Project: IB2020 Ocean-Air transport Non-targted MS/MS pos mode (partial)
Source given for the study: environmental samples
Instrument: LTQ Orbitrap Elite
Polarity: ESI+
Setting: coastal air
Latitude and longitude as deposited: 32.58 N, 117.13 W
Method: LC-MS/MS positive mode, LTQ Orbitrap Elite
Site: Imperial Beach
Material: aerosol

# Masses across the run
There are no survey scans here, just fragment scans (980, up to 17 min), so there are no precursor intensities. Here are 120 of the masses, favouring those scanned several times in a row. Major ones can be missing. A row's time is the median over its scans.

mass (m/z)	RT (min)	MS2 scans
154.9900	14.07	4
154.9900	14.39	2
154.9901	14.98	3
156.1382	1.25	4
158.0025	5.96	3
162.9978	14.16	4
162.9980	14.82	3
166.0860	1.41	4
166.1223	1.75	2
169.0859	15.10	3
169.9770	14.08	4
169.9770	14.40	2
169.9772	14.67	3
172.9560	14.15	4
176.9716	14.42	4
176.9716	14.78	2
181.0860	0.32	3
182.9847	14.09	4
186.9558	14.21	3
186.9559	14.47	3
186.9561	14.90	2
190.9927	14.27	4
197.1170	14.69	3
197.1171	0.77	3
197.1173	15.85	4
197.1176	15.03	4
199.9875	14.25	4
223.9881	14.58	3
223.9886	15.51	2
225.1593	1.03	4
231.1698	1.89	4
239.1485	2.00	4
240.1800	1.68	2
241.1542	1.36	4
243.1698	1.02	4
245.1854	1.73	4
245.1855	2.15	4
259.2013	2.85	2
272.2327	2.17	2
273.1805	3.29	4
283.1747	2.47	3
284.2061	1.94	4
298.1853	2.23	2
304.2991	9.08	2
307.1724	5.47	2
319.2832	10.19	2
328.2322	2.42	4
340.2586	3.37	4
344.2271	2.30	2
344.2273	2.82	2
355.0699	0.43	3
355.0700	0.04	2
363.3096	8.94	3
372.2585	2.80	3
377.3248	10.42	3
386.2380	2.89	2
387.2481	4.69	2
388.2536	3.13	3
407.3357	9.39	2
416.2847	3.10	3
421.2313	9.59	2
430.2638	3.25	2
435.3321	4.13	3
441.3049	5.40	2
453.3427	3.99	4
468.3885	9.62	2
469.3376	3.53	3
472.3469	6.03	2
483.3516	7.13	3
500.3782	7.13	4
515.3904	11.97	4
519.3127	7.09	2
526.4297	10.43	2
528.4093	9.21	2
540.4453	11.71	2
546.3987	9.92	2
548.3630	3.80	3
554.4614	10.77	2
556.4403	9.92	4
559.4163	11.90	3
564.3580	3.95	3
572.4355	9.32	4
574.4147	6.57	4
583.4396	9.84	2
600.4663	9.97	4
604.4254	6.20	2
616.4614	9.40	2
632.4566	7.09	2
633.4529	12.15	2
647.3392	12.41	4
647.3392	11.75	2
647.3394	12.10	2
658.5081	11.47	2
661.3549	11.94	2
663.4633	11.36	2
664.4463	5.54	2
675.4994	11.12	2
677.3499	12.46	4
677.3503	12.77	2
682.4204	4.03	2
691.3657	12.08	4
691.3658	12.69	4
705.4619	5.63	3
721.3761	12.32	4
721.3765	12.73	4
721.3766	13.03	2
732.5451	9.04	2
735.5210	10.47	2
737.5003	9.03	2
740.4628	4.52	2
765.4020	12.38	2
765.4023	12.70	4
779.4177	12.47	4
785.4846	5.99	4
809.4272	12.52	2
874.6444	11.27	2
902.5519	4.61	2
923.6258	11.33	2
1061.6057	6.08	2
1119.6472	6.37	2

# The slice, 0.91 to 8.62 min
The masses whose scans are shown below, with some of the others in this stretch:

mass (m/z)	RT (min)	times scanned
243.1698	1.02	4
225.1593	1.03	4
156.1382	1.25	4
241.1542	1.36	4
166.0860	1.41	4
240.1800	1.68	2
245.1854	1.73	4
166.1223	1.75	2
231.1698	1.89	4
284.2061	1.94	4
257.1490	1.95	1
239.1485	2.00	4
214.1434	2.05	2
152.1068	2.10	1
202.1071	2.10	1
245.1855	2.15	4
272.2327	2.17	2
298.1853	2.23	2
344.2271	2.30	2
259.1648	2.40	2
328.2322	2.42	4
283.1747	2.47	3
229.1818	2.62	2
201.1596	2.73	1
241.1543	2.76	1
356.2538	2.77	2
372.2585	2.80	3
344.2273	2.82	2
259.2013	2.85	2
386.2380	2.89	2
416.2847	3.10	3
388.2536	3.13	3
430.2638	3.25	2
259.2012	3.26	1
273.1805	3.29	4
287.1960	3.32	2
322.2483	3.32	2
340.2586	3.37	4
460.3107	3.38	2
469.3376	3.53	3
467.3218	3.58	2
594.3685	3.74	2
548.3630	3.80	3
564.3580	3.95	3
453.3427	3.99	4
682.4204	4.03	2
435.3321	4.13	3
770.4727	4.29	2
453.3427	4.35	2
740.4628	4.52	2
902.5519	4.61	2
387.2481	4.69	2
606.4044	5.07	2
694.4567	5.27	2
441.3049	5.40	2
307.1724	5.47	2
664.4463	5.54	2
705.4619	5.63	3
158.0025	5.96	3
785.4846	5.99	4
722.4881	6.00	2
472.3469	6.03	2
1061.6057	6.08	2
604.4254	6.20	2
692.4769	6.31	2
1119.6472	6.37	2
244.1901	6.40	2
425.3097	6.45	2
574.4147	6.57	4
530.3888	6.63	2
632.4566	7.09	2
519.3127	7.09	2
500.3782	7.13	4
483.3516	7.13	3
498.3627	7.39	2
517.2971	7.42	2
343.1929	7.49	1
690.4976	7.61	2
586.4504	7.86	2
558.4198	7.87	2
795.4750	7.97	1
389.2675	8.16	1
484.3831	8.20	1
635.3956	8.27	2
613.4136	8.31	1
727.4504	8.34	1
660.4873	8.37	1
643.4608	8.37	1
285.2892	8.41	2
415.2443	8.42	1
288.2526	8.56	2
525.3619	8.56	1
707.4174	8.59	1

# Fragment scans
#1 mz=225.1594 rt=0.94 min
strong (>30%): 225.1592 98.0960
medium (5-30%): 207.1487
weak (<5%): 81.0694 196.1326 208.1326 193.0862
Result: The ion is C12H21N2O2+. Estimated probability 1.00.
Assigned peaks: 81.0694 C6H9+; 98.0960 C6H12N+; 196.1326 C11H18NO2+ (CH3N lost); 207.1487 C12H19N2O+ (H2O lost); 208.1326 C12H18NO2+ (NH3 lost); 225.1592 C12H21N2O2+ precursor

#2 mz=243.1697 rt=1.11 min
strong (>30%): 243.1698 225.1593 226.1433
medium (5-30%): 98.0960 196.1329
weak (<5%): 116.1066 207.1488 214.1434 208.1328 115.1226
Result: The ion is C12H23N2O3+. Estimated probability 0.99.
Assigned peaks: 98.0960 C6H12N+; 115.1226 C6H15N2+; 116.1066 C6H14NO+; 196.1329 C11H18NO2+ (CH5NO lost); 207.1488 C12H19N2O+ (2 H2O lost); 208.1328 C12H18NO2+ (H2O + NH3 lost); 214.1434 C11H20NO3+ (CH3N lost); 225.1593 C12H21N2O2+ (H2O lost); 226.1433 C12H20NO3+ (NH3 lost); 243.1698 C12H23N2O3+ precursor

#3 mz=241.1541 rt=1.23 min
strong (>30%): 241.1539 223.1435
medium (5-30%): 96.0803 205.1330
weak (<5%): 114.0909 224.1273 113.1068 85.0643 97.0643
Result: The ion is C12H21N2O3+. Estimated probability 1.00.
Assigned peaks: 85.0643 C5H9O+; 96.0803 C6H10N+; 97.0643 C6H9O+; 113.1068 C6H13N2+; 114.0909 C6H12NO+; 205.1330 C12H17N2O+ (2 H2O lost); 223.1435 C12H19N2O2+ (H2O lost); 224.1273 C12H18NO3+ (NH3 lost); 241.1539 C12H21N2O3+ precursor

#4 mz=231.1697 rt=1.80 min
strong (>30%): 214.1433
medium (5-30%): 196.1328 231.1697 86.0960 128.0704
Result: C11H23N2O3+; most likely C11H22N2O3 as [M+H]+. No structure assigned. Estimated probability 0.71. Likely class: Fatty Acyls.
Assigned peaks: 86.0960 C5H12N+; 128.0704 C6H10NO2+; 196.1328 C11H18NO2+ (H2O + NH3 lost); 214.1433 C11H20NO3+ (NH3 lost); 231.1697 C11H23N2O3+ precursor
Candidates for C11H22N2O3 [M+H]+, with the chance of each: NC(=O)CCCCC(=O)NCCCCCO (in silico): 0.14; not listed: 0.86

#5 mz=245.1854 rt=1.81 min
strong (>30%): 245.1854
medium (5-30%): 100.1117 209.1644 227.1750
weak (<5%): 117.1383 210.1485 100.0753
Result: C12H25N2O3+; most likely C12H24N2O3 as [M+H]+. No structure assigned. Estimated probability 0.98.
Assigned peaks: 100.0753 C5H10NO+; 100.1117 C6H14N+; 117.1383 C6H17N2+; 209.1644 C12H21N2O+ (2 H2O lost); 210.1485 C12H20NO2+ (H2O + NH3 lost); 227.1750 C12H23N2O2+ (H2O lost); 245.1854 C12H25N2O3+ precursor
Candidates for C12H24N2O3 [M+H]+, with the chance of each: 6-(6-aminohexylamino)-6-oxohexanoic acid, NCCCCCCNC(=O)CCCCC(=O)O (in silico): 0.22; not listed: 0.78

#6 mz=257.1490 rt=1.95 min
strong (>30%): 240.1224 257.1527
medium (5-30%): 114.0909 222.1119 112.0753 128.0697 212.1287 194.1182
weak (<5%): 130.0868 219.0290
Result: The ion is C12H21N2O4+. Estimated probability 0.99.
Assigned peaks: 112.0753 C6H10NO+; 114.0909 C6H12NO+; 128.0697 C6H10NO2+; 222.1119 C12H16NO3+ (H2O + NH3 lost); 240.1224 C12H18NO4+ (NH3 lost)

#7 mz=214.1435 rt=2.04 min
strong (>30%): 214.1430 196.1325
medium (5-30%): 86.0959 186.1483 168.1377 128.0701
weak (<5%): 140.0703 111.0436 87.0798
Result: The ion is C11H20NO3+. Estimated probability 1.00.
Assigned peaks: 86.0959 C5H12N+; 87.0798 C5H11O+; 111.0436 C6H7O2+; 128.0701 C6H10NO2+ (C5H10O lost); 140.0703 C7H10NO2+ (C4H10O lost); 168.1377 C10H18NO+ (CH2O2 lost); 186.1483 C10H20NO2+ (CO lost); 196.1325 C11H18NO2+ (H2O lost); 214.1430 C11H20NO3+ precursor

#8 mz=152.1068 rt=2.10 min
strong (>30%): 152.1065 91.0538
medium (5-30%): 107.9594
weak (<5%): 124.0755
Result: The ion is C9H14NO+. Estimated probability 0.99.
Assigned peaks: 91.0538 C7H7+ (C2H7NO lost); 124.0755 C7H10NO+ (C2H4 lost); 152.1065 C9H14NO+ precursor

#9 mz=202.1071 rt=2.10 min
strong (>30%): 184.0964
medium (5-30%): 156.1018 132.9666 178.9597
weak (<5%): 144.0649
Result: The ion is C9H16NO4+. Estimated probability 0.99.
Assigned peaks: 144.0649 C6H10NO3+ (C3H6O lost); 156.1018 C8H14NO2+ (CH2O2 lost); 184.0964 C9H14NO3+ (H2O lost)

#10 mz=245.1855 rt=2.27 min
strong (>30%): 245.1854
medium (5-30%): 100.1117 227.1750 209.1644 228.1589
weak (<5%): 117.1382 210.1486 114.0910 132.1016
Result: C12H25N2O3+; most likely C12H24N2O3 as [M+H]+. No structure assigned. Estimated probability 0.97.
Assigned peaks: 100.1117 C6H14N+; 114.0910 C6H12NO+; 117.1382 C6H17N2+; 132.1016 C6H14NO2+; 209.1644 C12H21N2O+ (2 H2O lost); 210.1486 C12H20NO2+ (H2O + NH3 lost); 227.1750 C12H23N2O2+ (H2O lost); 228.1589 C12H22NO3+ (NH3 lost); 245.1854 C12H25N2O3+ precursor
Candidates for C12H24N2O3 [M+H]+, with the chance of each: 6-(6-aminohexylamino)-6-oxohexanoic acid, NCCCCCCNC(=O)CCCCC(=O)O (in silico): 0.09; N-(6-aminohexanoyl)-6-aminohexanoic acid, NCCCCCC(=O)NCCCCCC(=O)O: 0.04; not listed: 0.87

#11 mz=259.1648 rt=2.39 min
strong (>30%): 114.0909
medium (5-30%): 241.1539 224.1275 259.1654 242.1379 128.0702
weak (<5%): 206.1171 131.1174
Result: C12H23N2O4+; most likely C12H22N2O4 as [M+H]+. No structure assigned. Estimated probability 0.99. Likely class: Fatty Acyls.
Assigned peaks: 114.0909 C6H12NO+; 128.0702 C6H10NO2+; 131.1174 C6H15N2O+; 206.1171 C12H16NO2+ (2 H2O + NH3 lost); 224.1275 C12H18NO3+ (H2O + NH3 lost); 241.1539 C12H21N2O3+ (H2O lost); 242.1379 C12H20NO4+ (NH3 lost); 259.1654 C12H23N2O4+ precursor
Candidates for C12H22N2O4 [M+H]+, with the chance of each: NC(=O)CCCCCNC(=O)CCCCC(=O)O (in silico): 0.15; not listed: 0.85

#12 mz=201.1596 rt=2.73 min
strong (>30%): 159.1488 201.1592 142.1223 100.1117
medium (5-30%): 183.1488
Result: [M+H]+, C10H20N2O2, CC(=O)NCCCCCCNC(C)=O, N,n'-diacetyl-1,6-diaminohexane [level 2]. Compound class: Organic acids and derivatives > Carboxylic acids and derivatives.
Assigned peaks: 100.1117 C6H14N+; 142.1223 C8H16NO+ from *CCCCCCNC(C)=O; 159.1488 C8H19N2O+ (C2H2O lost); 183.1488 C10H19N2O+ (H2O lost); 201.1592 C10H21N2O2+ precursor

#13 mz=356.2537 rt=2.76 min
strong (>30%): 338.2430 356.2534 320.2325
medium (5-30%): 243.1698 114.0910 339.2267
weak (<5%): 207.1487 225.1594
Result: C18H34N3O4+; most likely C18H33N3O4 as [M+H]+. No structure assigned. Estimated probability 0.73.
Assigned peaks: 114.0910 C6H12NO+; 207.1487 C12H19N2O+; 225.1594 C12H21N2O2+; 243.1698 C12H23N2O3+; 320.2325 C18H30N3O2+ (2 H2O lost); 338.2430 C18H32N3O3+ (H2O lost); 339.2267 C18H31N2O4+ (NH3 lost); 356.2534 C18H34N3O4+ precursor

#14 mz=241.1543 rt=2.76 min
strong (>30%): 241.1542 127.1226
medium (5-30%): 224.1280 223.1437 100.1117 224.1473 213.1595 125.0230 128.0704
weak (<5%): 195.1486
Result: C12H21N2O3+; most likely C12H20N2O3 as [M+H]+. No structure assigned. Estimated probability 0.80.
Assigned peaks: 100.1117 C6H14N+; 125.0230 C6H5O3+; 127.1226 C7H15N2+; 128.0704 C6H10NO2+; 195.1486 C11H19N2O+ (CH2O2 lost); 213.1595 C11H21N2O2+ (CO lost); 223.1437 C12H19N2O2+ (H2O lost); 224.1280 C12H18NO3+ (NH3 lost); 241.1542 C12H21N2O3+ precursor

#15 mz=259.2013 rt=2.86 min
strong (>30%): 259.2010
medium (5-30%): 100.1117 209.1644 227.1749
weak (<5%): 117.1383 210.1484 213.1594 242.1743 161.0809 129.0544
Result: C13H27N2O3+; most likely C13H26N2O3 as [M+H]+. No structure assigned. Estimated probability 0.97.
Assigned peaks: 100.1117 C6H14N+; 117.1383 C6H17N2+; 129.0544 C6H9O3+; 209.1644 C12H21N2O+; 210.1484 C12H20NO2+; 213.1594 C11H21N2O2+ (C2H6O lost); 227.1749 C12H23N2O2+ (CH4O lost); 242.1743 C13H24NO3+ (NH3 lost); 259.2010 C13H27N2O3+ precursor
Candidates for C13H26N2O3 [M+H]+, with the chance of each: 7-(6-aminohexylamino)-7-oxoheptanoic acid, NCCCCCCNC(=O)CCCCCC(=O)O: 0.47; methyl 6-(6-aminohexylamino)-6-oxohexanoate, COC(=O)CCCCC(=O)NCCCCCCN: 0.10; not listed: 0.43

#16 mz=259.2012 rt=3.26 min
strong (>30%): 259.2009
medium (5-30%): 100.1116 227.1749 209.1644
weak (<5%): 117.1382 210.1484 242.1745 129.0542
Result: C13H27N2O3+; most likely C13H26N2O3 as [M+H]+. No structure assigned. Estimated probability 0.98. Likely class: Fatty Acyls.
Assigned peaks: 100.1116 C6H14N+; 117.1382 C6H17N2+; 129.0542 C6H9O3+; 209.1644 C12H21N2O+; 210.1484 C12H20NO2+; 227.1749 C12H23N2O2+ (CH4O lost); 242.1745 C13H24NO3+ (NH3 lost); 259.2009 C13H27N2O3+ precursor
Candidates for C13H26N2O3 [M+H]+, with the chance of each: 7-(6-aminohexylamino)-7-oxoheptanoic acid, NCCCCCCNC(=O)CCCCCC(=O)O: 0.47; methyl 6-(6-aminohexylamino)-6-oxohexanoate, COC(=O)CCCCC(=O)NCCCCCCN: 0.10; not listed: 0.43

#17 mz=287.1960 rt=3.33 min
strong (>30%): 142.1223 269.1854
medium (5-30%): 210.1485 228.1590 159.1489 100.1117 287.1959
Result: C14H27N2O4+; most likely C14H26N2O4 as [M+H]+. No structure assigned. Estimated probability 0.96. Likely class: Fatty Acyls.
Assigned peaks: 100.1117 C6H14N+; 142.1223 C8H16NO+; 159.1489 C8H19N2O+; 210.1485 C12H20NO2+ (C2H7NO2 lost); 228.1590 C12H22NO3+ (C2H5NO lost); 269.1854 C14H25N2O3+ (H2O lost); 287.1959 C14H27N2O4+ precursor
Candidates for C14H26N2O4 [M+H]+, with the chance of each: CC(=O)NCCCCCCNC(=O)CCCCC(=O)O (in silico): 0.17; not listed: 0.83

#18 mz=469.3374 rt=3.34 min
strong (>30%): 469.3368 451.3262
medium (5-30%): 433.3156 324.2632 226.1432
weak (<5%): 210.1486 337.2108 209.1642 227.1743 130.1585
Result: C24H45N4O5+; most likely C24H44N4O5 as [M+H]+. No structure assigned. Estimated probability 0.96.
Assigned peaks: 130.1585 C8H20N+; 209.1642 C12H21N2O+; 210.1486 C12H20NO2+; 226.1432 C12H20NO3+; 227.1743 C12H23N2O2+; 324.2632 C18H34N3O2+; 337.2108 C18H29N2O4+; 433.3156 C24H41N4O3+ (2 H2O lost); 451.3262 C24H43N4O4+ (H2O lost); 469.3368 C24H45N4O5+ precursor

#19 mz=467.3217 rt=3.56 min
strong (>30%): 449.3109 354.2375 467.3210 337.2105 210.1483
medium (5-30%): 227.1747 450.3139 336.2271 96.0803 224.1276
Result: C24H43N4O5+; most likely C24H42N4O5 as [M+H]+. No structure assigned. Estimated probability 0.87.
Assigned peaks: 96.0803 C6H10N+; 210.1483 C12H20NO2+; 224.1276 C12H18NO3+; 227.1747 C12H23N2O2+; 336.2271 C18H30N3O3+; 337.2105 C18H29N2O4+; 354.2375 C18H32N3O4+; 449.3109 C24H41N4O4+ (H2O lost); 467.3210 C24H43N4O5+ precursor

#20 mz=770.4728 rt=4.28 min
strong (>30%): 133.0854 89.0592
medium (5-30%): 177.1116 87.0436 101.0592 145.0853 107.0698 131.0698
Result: C33H72NO18+; most likely C33H68O18 as [M+NH4]+. No structure assigned. Estimated probability 0.90.
Assigned peaks: 87.0436 C4H7O2+; 89.0592 C4H9O2+; 101.0592 C5H9O2+; 107.0698 C4H11O3+; 131.0698 C6H11O3+; 133.0854 C6H13O3+; 145.0853 C7H13O3+; 177.1116 C8H17O4+
Candidates for C33H68O18 [M+NH4]+, with the chance of each: OCCOCCOCCOCCOCCOCC(COCCOCCOCCOCCOCCO)OCCOCCOCCOCCOCCO: 0.13; not listed: 0.87

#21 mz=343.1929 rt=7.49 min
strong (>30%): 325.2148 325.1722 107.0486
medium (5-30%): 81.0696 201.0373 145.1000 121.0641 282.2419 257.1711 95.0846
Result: Small ions: 121.0641 C8H9O+, 107.0486 C7H7O+, 95.0846 C7H11+, 81.0696 C6H9+. Formula: undetermined. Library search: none.

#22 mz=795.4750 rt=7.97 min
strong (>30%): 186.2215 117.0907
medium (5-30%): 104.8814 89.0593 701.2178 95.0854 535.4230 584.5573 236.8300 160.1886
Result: Small ions: 117.0907 C6H13O2+, 95.0854 C7H11+, 89.0593 C4H9O2+. Possible markers: 89.0593 (polyethylene glycol unit). Formula: undetermined. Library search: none.

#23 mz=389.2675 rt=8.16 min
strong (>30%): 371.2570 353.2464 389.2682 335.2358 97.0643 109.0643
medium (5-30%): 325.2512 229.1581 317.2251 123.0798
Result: [M+H]+ of C24H36O4; a weak lead is 12beta-Hydroxy-3-oxochol-4-en-24-oic Acid, CC(CCC(=O)O)C1CCC2C3CCC4=CC(=O)CCC4(C)C3CC(O)C12C or something close to it. Estimated probability 0.51.
Assigned peaks: 97.0643 C6H9O+; 109.0643 C7H9O+; 123.0798 C8H11O+; 229.1581 C16H21O+; 317.2251 C24H29+; 325.2512 C23H33O+ (CH2O2 + H2O lost); 335.2358 C24H31O+ (3 H2O lost); 353.2464 C24H33O2+ (2 H2O lost); 371.2570 C24H35O3+ (H2O lost); 389.2682 C24H37O4+ precursor
Candidates for C24H36O4 [M+H]+, with the chance of each: 12beta-Hydroxy-3-oxochol-4-en-24-oic Acid, CC(CCC(=O)O)C1CCC2C3CCC4=CC(=O)CCC4(C)C3CC(O)C12C: 0.34; 6beta-Hydroxy-3-oxochol-4-en-24-oic Acid, CC(CCC(=O)O)C1CCC2C3CC(O)C4=CC(=O)CCC4(C)C3CCC12C: 0.05; not listed: 0.61

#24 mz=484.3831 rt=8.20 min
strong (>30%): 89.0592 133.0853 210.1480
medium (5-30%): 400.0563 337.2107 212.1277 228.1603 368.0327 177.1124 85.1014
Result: Best ion formula, uncertain: C24H54NO8+. Estimated probability 0.75.
Assigned peaks: 85.1014 C6H13+; 89.0592 C4H9O2+; 133.0853 C6H13O3+; 177.1124 C8H17O4+; 210.1480 C12H20NO2+; 212.1277 C11H18NO3+

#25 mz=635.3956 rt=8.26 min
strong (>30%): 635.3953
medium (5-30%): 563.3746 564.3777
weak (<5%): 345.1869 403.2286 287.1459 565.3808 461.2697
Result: C30H60NaO12+; most likely C30H60O12 as [M+Na]+. No structure assigned. This ion alone may not settle the call. Estimated probability 0.80.
Assigned peaks: 287.1459 C12H24NaO6+; 345.1869 C15H30NaO7+; 403.2286 C18H36NaO8+; 461.2697 C21H42NaO9+; 563.3746 C27H56NaO10+ (C3H4O2 lost); 635.3953 C30H60NaO12+ precursor

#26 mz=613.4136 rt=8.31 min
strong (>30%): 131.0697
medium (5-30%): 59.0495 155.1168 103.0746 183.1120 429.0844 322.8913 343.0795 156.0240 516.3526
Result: Elutes with scan 25, and together they fit one molecule, C30H60O12, as [M+Na]+ there and [M+H]+ here. The ion is then C30H61O12+.
Assigned peaks: 59.0495 C3H7O+; 103.0746 C5H11O2+; 131.0697 C6H11O3+

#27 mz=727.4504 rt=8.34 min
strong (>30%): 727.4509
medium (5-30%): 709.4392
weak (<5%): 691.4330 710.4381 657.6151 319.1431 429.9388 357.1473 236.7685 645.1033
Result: C41H63N2O9+; most likely C41H62N2O9 as [M+H]+. No structure assigned. A better scan would help confirm this. Estimated probability 0.71.
Assigned peaks: 319.1431 C20H19N2O2+; 357.1473 C24H21O3+; 709.4392 C41H61N2O8+ (H2O lost); 727.4509 C41H63N2O9+ precursor

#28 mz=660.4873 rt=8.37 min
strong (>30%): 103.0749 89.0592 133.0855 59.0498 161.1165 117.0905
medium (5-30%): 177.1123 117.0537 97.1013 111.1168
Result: [M+NH4]+ of C32H66O12; a weak lead is CCCCCCCCOCCCCOCCOCCOCCOCCOCCOCCOCCOCCOCCOCCO or something close to it. Estimated probability 0.50. Likely class: Organooxygen compounds.
Assigned peaks: 59.0498 C3H7O+; 89.0592 C4H9O2+; 97.1013 C7H13+; 103.0749 C5H11O2+; 111.1168 C8H15+; 117.0537 C5H9O3+; 117.0905 C6H13O2+; 133.0855 C6H13O3+; 161.1165 C8H17O3+; 177.1123 C8H17O4+

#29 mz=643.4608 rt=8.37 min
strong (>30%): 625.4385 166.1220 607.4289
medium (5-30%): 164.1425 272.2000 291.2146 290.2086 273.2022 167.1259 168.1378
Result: The ion is C32H67O12+. This ion alone may not settle the call.

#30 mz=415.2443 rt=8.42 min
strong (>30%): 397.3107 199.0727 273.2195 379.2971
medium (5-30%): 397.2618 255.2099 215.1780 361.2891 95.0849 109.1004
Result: Best ion formula, uncertain: C23H36NaO5+.

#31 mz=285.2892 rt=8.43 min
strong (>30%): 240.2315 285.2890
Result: C17H37N2O+; most likely C17H36N2O as [M+H]+. No structure assigned. A better scan would help confirm this. Estimated probability 0.73.
Assigned peaks: 240.2315 C15H30NO+ (C2H7N lost); 285.2890 C17H37N2O+ precursor
Candidates for C17H36N2O [M+H]+, with the chance of each: N-[3-(Dimethylamino)propyl]dodecanamide, CCCCCCCCCCCC(=O)NCCCN(C)C: 0.36; N-[2-(dimethylamino)ethyl]tridecanamide, CCCCCCCCCCCCC(=O)NCCN(C)C: 0.05; N-[3-(ethylamino)propyl]dodecanamide, CCCCCCCCCCCC(=O)NCCCNCC: 0.05; not listed: 0.54

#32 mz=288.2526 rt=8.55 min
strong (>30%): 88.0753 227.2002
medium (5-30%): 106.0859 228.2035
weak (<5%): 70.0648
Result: [M+H]+ of C16H33NO3; a weak lead is Lauryl diethanolamide, CCCCCCCCCCCC(=O)N(CCO)CCO or something close to it. Estimated probability 0.61.
Assigned peaks: 70.0648 C4H8N+; 88.0753 C4H10NO+; 106.0859 C4H12NO2+; 227.2002 C14H27O2+ (C2H7NO lost)

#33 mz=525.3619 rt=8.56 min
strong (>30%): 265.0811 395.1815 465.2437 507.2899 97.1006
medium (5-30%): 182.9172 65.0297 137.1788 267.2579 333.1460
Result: Best ion formula, uncertain: C26H53O10+. This ion alone may not settle the call.

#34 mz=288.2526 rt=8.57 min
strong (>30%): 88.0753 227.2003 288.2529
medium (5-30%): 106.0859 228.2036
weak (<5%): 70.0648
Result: Lauryl diethanolamide, CCCCCCCCCCCC(=O)N(CCO)CCO or a close isomer (C16H33NO3, [M+H]+). Estimated probability 0.96. Likely class: Fatty Acyls.
Assigned peaks: 70.0648 C4H8N+; 88.0753 C4H10NO+; 106.0859 C4H12NO2+; 227.2003 C14H27O2+ (C2H7NO lost); 288.2529 C16H34NO3+ precursor
Candidates for C16H33NO3 [M+H]+, with the chance of each: Lauryl diethanolamide, CCCCCCCCCCCC(=O)N(CCO)CCO: 0.15; not listed: 0.85

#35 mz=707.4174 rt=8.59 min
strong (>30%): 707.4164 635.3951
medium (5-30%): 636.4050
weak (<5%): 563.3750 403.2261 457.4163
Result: C33H64NaO14+; most likely C33H64O14 as [M+Na]+. No structure assigned. Estimated probability 0.82. Likely class: Carboxylic acids and derivatives. This ion alone may not settle the call.
Assigned peaks: 635.3951 C30H60NaO12+ (C3H4O2 lost); 707.4164 C33H64NaO14+ precursor

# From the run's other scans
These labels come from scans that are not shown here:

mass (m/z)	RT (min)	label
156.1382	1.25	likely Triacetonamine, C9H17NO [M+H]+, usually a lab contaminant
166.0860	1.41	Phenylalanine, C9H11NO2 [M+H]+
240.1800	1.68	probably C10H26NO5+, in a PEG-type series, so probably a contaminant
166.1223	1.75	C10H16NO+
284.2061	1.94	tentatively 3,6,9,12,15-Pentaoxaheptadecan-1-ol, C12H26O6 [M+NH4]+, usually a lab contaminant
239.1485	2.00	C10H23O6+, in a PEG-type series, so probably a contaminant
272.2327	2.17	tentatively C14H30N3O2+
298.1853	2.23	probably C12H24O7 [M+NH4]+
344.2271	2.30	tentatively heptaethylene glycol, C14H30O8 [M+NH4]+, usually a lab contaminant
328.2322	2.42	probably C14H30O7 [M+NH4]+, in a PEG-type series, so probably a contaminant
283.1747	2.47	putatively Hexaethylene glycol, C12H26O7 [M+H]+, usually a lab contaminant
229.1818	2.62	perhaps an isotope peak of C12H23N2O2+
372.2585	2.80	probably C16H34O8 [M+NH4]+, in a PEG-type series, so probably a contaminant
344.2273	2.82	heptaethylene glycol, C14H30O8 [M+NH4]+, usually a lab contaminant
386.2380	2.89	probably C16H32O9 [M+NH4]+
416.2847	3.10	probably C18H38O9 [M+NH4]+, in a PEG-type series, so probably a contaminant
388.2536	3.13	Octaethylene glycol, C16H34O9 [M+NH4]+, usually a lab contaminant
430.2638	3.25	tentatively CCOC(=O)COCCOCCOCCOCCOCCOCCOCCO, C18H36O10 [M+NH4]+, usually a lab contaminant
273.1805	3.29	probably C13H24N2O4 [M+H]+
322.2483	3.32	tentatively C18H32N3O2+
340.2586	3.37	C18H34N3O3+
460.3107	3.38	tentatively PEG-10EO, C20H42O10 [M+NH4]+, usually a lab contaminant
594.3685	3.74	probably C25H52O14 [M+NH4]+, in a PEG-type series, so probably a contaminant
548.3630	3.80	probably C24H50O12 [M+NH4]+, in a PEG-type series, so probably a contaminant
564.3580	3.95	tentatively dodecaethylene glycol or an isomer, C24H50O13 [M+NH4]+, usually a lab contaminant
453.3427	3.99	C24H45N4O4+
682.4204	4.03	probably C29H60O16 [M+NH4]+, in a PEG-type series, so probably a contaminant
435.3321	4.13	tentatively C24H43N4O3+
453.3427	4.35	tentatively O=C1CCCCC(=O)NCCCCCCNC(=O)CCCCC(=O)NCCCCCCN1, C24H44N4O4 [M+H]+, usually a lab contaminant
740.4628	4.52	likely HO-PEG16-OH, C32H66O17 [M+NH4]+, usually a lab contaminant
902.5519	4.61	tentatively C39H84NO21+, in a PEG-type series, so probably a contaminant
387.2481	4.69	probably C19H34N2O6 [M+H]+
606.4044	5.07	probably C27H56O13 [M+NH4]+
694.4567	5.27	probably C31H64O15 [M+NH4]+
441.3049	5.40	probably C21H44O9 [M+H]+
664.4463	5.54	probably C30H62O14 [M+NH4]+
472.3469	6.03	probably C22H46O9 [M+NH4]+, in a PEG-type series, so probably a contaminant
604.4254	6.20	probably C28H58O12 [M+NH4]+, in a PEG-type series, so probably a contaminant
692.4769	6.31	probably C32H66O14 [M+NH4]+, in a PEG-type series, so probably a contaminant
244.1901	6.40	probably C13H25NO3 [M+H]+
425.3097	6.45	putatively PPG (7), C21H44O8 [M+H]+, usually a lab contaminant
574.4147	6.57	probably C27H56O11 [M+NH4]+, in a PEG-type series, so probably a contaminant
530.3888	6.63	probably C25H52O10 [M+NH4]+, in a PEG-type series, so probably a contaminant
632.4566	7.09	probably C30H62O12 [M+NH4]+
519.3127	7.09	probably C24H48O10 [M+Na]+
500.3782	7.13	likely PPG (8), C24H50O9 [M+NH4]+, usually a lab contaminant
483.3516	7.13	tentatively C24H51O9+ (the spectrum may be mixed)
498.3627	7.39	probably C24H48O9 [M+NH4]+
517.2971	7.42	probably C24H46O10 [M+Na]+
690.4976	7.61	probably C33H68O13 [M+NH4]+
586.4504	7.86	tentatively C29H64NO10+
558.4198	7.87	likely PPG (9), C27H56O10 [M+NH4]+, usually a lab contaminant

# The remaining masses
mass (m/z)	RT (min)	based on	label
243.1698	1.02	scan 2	C12H23N2O3+
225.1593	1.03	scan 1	C12H21N2O2+
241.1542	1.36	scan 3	C12H21N2O3+
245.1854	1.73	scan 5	probably C12H24N2O3 [M+H]+
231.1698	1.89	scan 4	probably C11H22N2O3 [M+H]+
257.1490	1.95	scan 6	C12H21N2O4+
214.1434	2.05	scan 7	C11H20NO3+
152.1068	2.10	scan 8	C9H14NO+
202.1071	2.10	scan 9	C9H16NO4+
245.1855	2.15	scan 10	probably C12H24N2O3 [M+H]+
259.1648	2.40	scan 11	probably C12H22N2O4 [M+H]+
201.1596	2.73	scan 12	putatively N,n'-diacetyl-1,6-diaminohexane, C10H20N2O2 [M+H]+
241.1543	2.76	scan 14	probably C12H20N2O3 [M+H]+
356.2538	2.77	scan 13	probably C18H33N3O4 [M+H]+
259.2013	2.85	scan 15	probably C13H26N2O3 [M+H]+
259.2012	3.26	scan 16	probably C13H26N2O3 [M+H]+
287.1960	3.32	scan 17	probably C14H26N2O4 [M+H]+
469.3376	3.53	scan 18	probably C24H44N4O5 [M+H]+
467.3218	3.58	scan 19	probably C24H42N4O5 [M+H]+
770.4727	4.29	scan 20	probably C33H68O18 [M+NH4]+, in a PEG-type series, so probably a contaminant
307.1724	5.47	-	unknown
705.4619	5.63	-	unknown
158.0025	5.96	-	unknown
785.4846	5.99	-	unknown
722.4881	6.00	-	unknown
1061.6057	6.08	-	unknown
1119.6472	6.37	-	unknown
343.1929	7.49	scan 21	unknown
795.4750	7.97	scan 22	unknown
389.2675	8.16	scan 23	tentatively 12beta-Hydroxy-3-oxochol-4-en-24-oic Acid or an isomer, C24H36O4 [M+H]+
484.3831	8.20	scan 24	tentatively C24H54NO8+
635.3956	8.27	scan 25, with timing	probably [M+Na]+ of the molecule that gives 613.4136 (C30H60O12)
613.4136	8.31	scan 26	probably C30H60O12 [M+H]+
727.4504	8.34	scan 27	probably C41H62N2O9 [M+H]+
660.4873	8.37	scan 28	tentatively CCCCCCCCOCCCCOCCOCCOCCOCCOCCOCCOCCOCCOCCOCCO or an isomer, C32H66O12 [M+NH4]+, usually a lab contaminant
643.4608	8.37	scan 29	probably C32H67O12+
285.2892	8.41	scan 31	probably C17H36N2O [M+H]+
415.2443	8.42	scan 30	tentatively C23H36NaO5+
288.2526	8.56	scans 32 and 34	Lauryl diethanolamide or an isomer, C16H33NO3 [M+H]+, usually a lab contaminant
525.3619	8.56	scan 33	tentatively C26H53O10+
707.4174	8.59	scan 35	probably C33H64O14 [M+Na]+

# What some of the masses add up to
- At 8.31 min, 2 masses probably come from one molecule, C30H60O12: 613.4136 [M+H]+ and 635.3956 [M+Na]+.